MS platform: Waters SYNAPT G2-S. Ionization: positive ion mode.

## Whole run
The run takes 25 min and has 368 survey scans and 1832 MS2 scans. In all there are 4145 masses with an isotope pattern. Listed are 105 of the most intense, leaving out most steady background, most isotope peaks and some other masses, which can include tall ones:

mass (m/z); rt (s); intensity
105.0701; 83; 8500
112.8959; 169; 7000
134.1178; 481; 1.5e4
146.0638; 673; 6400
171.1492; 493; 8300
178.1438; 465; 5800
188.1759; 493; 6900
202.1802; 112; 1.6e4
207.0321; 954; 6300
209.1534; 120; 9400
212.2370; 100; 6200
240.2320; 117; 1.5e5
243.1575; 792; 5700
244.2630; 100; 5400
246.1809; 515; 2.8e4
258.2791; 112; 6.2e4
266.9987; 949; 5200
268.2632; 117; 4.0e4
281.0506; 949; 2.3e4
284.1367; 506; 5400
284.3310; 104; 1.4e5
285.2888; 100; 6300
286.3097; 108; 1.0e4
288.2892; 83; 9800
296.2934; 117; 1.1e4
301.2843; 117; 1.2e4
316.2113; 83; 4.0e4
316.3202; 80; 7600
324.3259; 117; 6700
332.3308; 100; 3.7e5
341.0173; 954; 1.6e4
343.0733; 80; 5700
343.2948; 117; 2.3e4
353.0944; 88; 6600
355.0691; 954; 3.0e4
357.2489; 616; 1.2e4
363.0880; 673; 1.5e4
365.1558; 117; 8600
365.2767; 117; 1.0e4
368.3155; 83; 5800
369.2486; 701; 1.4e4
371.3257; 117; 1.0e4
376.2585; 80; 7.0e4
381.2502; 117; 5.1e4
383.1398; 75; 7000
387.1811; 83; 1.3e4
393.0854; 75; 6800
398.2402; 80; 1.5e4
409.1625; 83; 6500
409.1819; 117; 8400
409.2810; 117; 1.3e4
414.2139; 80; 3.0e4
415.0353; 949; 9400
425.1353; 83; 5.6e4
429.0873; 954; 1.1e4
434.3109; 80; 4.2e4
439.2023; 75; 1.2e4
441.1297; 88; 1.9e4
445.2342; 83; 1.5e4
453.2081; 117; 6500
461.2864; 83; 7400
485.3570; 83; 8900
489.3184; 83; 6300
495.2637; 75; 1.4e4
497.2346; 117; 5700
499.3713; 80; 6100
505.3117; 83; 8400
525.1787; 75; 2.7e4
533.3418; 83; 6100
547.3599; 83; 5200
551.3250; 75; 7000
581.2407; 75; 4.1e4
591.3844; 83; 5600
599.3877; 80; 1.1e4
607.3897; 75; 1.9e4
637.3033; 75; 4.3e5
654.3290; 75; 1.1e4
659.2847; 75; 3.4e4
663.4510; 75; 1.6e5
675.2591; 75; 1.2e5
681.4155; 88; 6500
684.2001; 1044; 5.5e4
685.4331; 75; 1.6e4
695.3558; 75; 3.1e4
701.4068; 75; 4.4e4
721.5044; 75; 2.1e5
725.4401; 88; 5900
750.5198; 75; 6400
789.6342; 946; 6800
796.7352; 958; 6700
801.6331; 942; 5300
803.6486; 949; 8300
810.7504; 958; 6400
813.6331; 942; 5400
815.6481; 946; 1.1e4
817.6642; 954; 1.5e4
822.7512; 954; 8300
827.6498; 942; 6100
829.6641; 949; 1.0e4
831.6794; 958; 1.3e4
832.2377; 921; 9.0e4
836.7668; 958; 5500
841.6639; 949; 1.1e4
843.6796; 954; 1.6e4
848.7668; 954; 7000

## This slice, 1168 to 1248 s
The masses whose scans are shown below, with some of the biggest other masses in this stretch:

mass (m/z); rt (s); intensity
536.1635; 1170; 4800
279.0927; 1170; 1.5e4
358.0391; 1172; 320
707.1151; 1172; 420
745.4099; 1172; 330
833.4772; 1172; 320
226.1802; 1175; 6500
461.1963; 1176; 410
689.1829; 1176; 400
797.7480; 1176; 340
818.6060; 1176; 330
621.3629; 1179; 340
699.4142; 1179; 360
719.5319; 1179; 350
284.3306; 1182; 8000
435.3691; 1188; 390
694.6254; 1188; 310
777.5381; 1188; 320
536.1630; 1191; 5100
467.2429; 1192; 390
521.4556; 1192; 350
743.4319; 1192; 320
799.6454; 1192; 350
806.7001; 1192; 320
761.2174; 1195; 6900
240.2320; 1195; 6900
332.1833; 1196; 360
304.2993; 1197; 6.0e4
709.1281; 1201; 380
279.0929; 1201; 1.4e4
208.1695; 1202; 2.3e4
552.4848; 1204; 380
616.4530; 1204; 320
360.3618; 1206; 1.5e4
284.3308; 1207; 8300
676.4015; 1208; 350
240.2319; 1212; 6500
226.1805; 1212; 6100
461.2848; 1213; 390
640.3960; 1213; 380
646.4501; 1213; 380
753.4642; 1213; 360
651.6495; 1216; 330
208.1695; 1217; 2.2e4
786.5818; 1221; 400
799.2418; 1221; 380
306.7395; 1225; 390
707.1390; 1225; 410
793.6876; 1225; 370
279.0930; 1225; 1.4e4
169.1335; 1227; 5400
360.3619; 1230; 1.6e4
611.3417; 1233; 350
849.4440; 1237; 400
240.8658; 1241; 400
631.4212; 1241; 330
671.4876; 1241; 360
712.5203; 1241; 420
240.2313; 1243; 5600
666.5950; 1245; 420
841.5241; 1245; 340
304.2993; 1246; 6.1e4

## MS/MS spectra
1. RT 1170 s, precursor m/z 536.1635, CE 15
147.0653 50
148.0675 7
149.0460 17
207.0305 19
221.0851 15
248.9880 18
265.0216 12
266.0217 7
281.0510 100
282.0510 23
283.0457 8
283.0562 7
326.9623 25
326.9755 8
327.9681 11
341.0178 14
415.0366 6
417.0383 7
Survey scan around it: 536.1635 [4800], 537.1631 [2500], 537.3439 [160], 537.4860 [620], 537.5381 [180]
Reads as siloxane background ion.

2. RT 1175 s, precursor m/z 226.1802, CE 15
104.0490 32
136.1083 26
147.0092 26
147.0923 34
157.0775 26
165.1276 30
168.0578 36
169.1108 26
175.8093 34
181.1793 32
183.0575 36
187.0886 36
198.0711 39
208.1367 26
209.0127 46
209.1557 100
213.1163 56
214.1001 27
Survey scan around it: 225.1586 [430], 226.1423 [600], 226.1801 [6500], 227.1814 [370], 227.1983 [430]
Ion formula C13H24NO2+; adduct and structure open. Much of the strong signal is not assigned to this ion.

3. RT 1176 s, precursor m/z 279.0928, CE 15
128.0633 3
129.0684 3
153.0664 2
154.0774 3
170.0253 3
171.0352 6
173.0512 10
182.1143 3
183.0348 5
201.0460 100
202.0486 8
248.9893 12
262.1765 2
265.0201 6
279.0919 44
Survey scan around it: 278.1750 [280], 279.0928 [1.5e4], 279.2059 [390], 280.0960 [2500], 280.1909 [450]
[M+H]+ of C18H15OP; best candidate, uncertain: Triphenylphosphine oxide, O=P(c1ccccc1)(c1ccccc1)c1ccccc1. Likely class: Benzene and substituted derivatives. This scan alone may not settle the call.
Annotated peaks:
- 201.0460 C12H10OP+ loss of C6H6
- 279.0919 C18H16OP+ (precursor)
Chance of each structure for C18H15OP [M+H]+:
- Triphenylphosphine oxide, O=P(c1ccccc1)(c1ccccc1)c1ccccc1 0.52
- none of these 0.48

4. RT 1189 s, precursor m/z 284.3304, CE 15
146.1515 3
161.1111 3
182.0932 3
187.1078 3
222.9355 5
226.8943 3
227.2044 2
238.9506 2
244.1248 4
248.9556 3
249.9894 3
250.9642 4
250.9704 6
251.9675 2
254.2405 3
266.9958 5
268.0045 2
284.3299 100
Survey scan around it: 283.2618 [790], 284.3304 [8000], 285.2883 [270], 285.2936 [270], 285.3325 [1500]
Tentative composition C19H42N+.

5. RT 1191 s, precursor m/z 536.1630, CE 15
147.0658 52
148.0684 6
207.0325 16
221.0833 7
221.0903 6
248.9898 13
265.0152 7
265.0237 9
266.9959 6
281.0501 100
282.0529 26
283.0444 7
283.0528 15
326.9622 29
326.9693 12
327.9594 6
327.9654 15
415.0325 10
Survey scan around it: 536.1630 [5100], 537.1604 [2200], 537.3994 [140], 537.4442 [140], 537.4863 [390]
Reads as siloxane background ion.

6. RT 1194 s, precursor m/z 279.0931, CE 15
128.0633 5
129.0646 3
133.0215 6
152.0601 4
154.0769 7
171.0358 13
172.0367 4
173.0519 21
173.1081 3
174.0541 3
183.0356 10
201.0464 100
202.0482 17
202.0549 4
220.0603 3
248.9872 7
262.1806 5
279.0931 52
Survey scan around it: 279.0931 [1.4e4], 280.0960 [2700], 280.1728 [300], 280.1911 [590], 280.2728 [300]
[M+H]+ of C18H15OP; best candidate, uncertain: Triphenylphosphine oxide, O=P(c1ccccc1)(c1ccccc1)c1ccccc1. Likely class: Benzene and substituted derivatives. This scan alone may not settle the call.
Annotated peaks:
- 201.0464 C12H10OP+ loss of C6H6
- 279.0931 C18H16OP+ (precursor)
Chance of each structure for C18H15OP [M+H]+:
- Triphenylphosphine oxide, O=P(c1ccccc1)(c1ccccc1)c1ccccc1 0.54
- none of these 0.46

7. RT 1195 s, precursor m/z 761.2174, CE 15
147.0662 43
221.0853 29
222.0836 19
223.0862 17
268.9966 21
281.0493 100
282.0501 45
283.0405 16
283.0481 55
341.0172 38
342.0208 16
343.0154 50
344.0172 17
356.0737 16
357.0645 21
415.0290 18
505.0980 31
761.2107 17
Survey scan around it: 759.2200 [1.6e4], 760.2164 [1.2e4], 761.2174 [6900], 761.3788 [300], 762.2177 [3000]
Low-mass fragments fit 147.0662 C7H7N4+.

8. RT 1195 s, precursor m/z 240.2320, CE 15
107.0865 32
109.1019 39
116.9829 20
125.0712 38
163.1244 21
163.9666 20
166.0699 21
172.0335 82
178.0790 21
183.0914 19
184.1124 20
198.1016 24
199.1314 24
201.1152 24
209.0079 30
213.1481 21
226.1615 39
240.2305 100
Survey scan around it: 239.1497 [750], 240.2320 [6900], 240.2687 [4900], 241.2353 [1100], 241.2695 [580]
Unknown. The spectrum may be mixed.

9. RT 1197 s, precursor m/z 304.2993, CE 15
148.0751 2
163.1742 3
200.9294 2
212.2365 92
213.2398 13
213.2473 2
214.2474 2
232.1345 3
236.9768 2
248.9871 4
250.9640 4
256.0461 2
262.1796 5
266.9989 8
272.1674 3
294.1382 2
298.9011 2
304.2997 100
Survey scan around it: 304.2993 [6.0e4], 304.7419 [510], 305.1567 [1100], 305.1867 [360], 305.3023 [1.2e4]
[M]+ of C21H38N; a weak lead is Benzododecinium, CCCCCCCCCCCC[N+](C)(C)Cc1ccccc1 or something close to it. This scan alone may not settle the call.
Annotated peaks:
- 212.2365 C14H30N+ loss of C7H8
- 304.2997 C21H38N+ (precursor)

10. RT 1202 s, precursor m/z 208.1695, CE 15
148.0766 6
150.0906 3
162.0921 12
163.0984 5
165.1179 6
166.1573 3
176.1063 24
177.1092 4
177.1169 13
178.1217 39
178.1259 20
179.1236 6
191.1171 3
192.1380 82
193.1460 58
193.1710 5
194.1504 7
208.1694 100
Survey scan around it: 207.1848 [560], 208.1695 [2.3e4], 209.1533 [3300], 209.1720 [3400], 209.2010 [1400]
Tentative composition C13H22NO+. Another ion of the same compound would help confirm this.
Annotated peaks:
- 178.1217 C11H16NO+ loss of C2H6
- 192.1380 C12H18NO+ loss of CH4
- 193.1460 C12H19NO+•
- 208.1694 C13H22NO+ (precursor)

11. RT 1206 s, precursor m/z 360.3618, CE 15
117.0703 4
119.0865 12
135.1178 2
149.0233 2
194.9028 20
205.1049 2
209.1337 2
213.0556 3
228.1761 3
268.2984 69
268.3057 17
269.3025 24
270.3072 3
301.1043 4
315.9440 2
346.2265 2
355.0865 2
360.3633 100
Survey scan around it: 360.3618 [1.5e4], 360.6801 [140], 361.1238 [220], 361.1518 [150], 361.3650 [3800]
Ion formula C25H46N+; adduct and structure open. This scan alone may not settle the call.

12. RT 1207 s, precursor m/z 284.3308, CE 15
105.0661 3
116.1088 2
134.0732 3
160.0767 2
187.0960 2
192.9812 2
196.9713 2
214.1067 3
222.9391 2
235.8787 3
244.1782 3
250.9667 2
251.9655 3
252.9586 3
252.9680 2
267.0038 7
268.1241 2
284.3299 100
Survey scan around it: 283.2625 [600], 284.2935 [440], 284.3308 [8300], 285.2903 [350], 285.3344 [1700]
Tentative composition C19H42N+.

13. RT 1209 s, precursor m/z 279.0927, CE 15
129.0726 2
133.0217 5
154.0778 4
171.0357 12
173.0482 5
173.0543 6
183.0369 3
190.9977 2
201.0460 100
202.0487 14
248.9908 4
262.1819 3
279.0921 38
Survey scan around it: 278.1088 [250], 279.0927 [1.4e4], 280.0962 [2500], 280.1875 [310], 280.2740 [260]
[M+H]+ of C18H15OP; best candidate, uncertain: Triphenylphosphine oxide, O=P(c1ccccc1)(c1ccccc1)c1ccccc1. Likely class: Benzene and substituted derivatives. This scan alone may not settle the call.
Annotated peaks:
- 201.0460 C12H10OP+ loss of C6H6
- 279.0921 C18H16OP+ (precursor)
Chance of each structure for C18H15OP [M+H]+:
- Triphenylphosphine oxide, O=P(c1ccccc1)(c1ccccc1)c1ccccc1 0.65
- none of these 0.35

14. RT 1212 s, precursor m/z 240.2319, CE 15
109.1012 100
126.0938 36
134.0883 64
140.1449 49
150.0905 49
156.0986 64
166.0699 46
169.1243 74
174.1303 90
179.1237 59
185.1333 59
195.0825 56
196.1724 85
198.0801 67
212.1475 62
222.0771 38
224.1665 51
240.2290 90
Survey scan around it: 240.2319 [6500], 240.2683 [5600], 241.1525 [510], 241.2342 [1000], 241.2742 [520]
Tentative composition C15H30NO+. The spectrum may be mixed.

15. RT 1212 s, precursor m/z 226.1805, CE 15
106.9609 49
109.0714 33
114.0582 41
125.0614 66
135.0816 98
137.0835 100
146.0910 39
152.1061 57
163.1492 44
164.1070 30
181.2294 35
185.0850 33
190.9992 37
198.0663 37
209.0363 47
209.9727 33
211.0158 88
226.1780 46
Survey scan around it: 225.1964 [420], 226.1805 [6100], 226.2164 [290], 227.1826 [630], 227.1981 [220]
Ion formula C13H24NO2+; adduct and structure open. This scan alone may not settle the call. Much of the strong signal is not assigned to this ion.

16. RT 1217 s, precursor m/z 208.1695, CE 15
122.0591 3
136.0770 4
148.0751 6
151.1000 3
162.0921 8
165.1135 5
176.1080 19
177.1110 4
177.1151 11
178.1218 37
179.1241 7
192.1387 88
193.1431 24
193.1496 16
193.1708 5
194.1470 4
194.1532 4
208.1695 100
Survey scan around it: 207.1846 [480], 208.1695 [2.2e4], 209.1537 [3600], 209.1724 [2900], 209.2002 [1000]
Tentative composition C13H22NO+. Another ion of the same compound would help confirm this.
Annotated peaks:
- 178.1218 C11H16NO+ loss of C2H6
- 192.1387 C12H18NO+ loss of CH4
- 208.1695 C13H22NO+ (precursor)

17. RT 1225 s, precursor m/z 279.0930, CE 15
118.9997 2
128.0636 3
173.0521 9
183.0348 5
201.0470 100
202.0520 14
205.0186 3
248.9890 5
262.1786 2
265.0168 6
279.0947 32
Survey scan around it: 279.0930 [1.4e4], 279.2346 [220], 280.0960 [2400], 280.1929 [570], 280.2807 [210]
[M+H]+ of C18H15OP; best candidate, uncertain: Triphenylphosphine oxide, O=P(c1ccccc1)(c1ccccc1)c1ccccc1. Likely class: Benzene and substituted derivatives. This scan alone may not settle the call.
Annotated peaks:
- 201.0470 C12H10OP+ loss of C6H6
- 279.0947 C18H16OP+ (precursor)
Chance of each structure for C18H15OP [M+H]+:
- Triphenylphosphine oxide, O=P(c1ccccc1)(c1ccccc1)c1ccccc1 0.52
- none of these 0.48

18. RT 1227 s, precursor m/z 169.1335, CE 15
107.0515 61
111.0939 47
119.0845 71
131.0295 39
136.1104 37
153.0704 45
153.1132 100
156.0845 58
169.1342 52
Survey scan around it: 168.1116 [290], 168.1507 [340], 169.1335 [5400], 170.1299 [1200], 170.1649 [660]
Tentative composition C9H17N2O+. This scan alone may not settle the call. Much of the strong signal is not assigned to this ion.

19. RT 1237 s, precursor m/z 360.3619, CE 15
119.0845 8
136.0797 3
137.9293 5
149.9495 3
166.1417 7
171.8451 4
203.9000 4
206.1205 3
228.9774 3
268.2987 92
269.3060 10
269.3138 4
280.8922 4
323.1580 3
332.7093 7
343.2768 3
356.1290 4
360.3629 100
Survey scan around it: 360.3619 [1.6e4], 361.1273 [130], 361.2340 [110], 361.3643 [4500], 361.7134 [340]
Ion formula C25H46N+; adduct and structure open.

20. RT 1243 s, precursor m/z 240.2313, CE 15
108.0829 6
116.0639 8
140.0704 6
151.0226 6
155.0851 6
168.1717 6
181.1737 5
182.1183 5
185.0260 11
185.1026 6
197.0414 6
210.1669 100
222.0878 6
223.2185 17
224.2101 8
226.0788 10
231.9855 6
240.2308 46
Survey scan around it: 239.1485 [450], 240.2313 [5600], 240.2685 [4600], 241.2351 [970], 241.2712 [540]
No annotation. The spectrum may be mixed.

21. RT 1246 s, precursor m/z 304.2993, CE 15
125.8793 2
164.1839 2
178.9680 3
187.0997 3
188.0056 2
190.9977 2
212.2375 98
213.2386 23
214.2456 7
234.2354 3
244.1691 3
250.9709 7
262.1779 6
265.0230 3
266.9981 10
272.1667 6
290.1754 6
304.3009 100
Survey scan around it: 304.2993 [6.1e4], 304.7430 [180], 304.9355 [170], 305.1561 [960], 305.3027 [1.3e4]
[M]+ of C21H38N; a weak lead is Benzododecinium, CCCCCCCCCCCC[N+](C)(C)Cc1ccccc1 or something close to it. This scan alone may not settle the call.
Annotated peaks:
- 212.2375 C14H30N+ loss of C7H8
- 304.3009 C21H38N+ (precursor)
Chance of each structure for C21H38N [M]+:
- Benzododecinium, CCCCCCCCCCCC[N+](C)(C)Cc1ccccc1 0.29
- none of these 0.71

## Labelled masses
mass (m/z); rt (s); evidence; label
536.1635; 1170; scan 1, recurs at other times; probably a siloxane background ion (perhaps background, or a peak's tail)
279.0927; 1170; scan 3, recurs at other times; tentatively Triphenylphosphine oxide, C18H15OP [M+H]+, usually a lab contaminant (perhaps background, or a peak's tail)
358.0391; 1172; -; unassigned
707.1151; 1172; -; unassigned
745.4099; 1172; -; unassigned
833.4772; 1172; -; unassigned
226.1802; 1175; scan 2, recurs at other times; probably C13H24NO2+ (the spectrum may be mixed) (perhaps background, or a peak's tail)
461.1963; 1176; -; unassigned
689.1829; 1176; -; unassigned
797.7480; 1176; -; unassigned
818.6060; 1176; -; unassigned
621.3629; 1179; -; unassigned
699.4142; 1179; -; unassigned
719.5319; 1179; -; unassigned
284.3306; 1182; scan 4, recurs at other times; tentatively C19H42N+ (perhaps background, or a peak's tail)
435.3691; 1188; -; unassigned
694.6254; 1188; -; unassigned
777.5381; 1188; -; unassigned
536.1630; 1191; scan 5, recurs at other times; probably a siloxane background ion (perhaps background, or a peak's tail)
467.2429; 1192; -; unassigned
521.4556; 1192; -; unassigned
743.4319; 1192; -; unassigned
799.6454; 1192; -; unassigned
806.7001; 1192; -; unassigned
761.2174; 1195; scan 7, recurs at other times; unassigned (perhaps background, or a peak's tail)
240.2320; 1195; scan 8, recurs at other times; unassigned (perhaps background, or a peak's tail)
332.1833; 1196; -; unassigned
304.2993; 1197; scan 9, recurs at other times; tentatively Benzododecinium or an isomer, C21H38N [M]+, usually a lab contaminant (perhaps background, or a peak's tail)
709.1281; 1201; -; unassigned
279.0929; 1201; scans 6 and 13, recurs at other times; tentatively Triphenylphosphine oxide, C18H15OP [M+H]+, usually a lab contaminant (perhaps background, or a peak's tail)
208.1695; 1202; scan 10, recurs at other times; tentatively C13H22NO+ (perhaps background, or a peak's tail)
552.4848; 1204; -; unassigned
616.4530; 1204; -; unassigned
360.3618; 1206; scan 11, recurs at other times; probably C25H46N+ (perhaps background, or a peak's tail)
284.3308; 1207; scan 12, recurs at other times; tentatively C19H42N+ (perhaps background, or a peak's tail)
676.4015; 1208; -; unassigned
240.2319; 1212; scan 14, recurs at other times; tentatively C15H30NO+ (the spectrum may be mixed) (perhaps background, or a peak's tail)
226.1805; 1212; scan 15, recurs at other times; probably C13H24NO2+ (the spectrum may be mixed) (perhaps background, or a peak's tail)
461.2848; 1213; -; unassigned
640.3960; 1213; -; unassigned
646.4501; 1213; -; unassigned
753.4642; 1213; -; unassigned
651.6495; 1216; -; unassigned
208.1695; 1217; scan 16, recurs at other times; tentatively C13H22NO+ (perhaps background, or a peak's tail)
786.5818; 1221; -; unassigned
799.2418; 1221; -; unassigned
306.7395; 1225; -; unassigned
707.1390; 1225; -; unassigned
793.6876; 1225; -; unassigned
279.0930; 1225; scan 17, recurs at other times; tentatively Triphenylphosphine oxide, C18H15OP [M+H]+, usually a lab contaminant (perhaps background, or a peak's tail)
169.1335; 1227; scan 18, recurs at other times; tentatively C9H17N2O+ (the spectrum may be mixed) (perhaps background, or a peak's tail)
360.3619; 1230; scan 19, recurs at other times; probably C25H46N+ (perhaps background, or a peak's tail)
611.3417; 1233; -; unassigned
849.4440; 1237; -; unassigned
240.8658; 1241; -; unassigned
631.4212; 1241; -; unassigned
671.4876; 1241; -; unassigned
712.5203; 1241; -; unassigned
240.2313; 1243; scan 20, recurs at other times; unassigned (perhaps background, or a peak's tail)
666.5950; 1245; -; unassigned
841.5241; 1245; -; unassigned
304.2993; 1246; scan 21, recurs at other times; tentatively Benzododecinium or an isomer, C21H38N [M]+, usually a lab contaminant (perhaps background, or a peak's tail)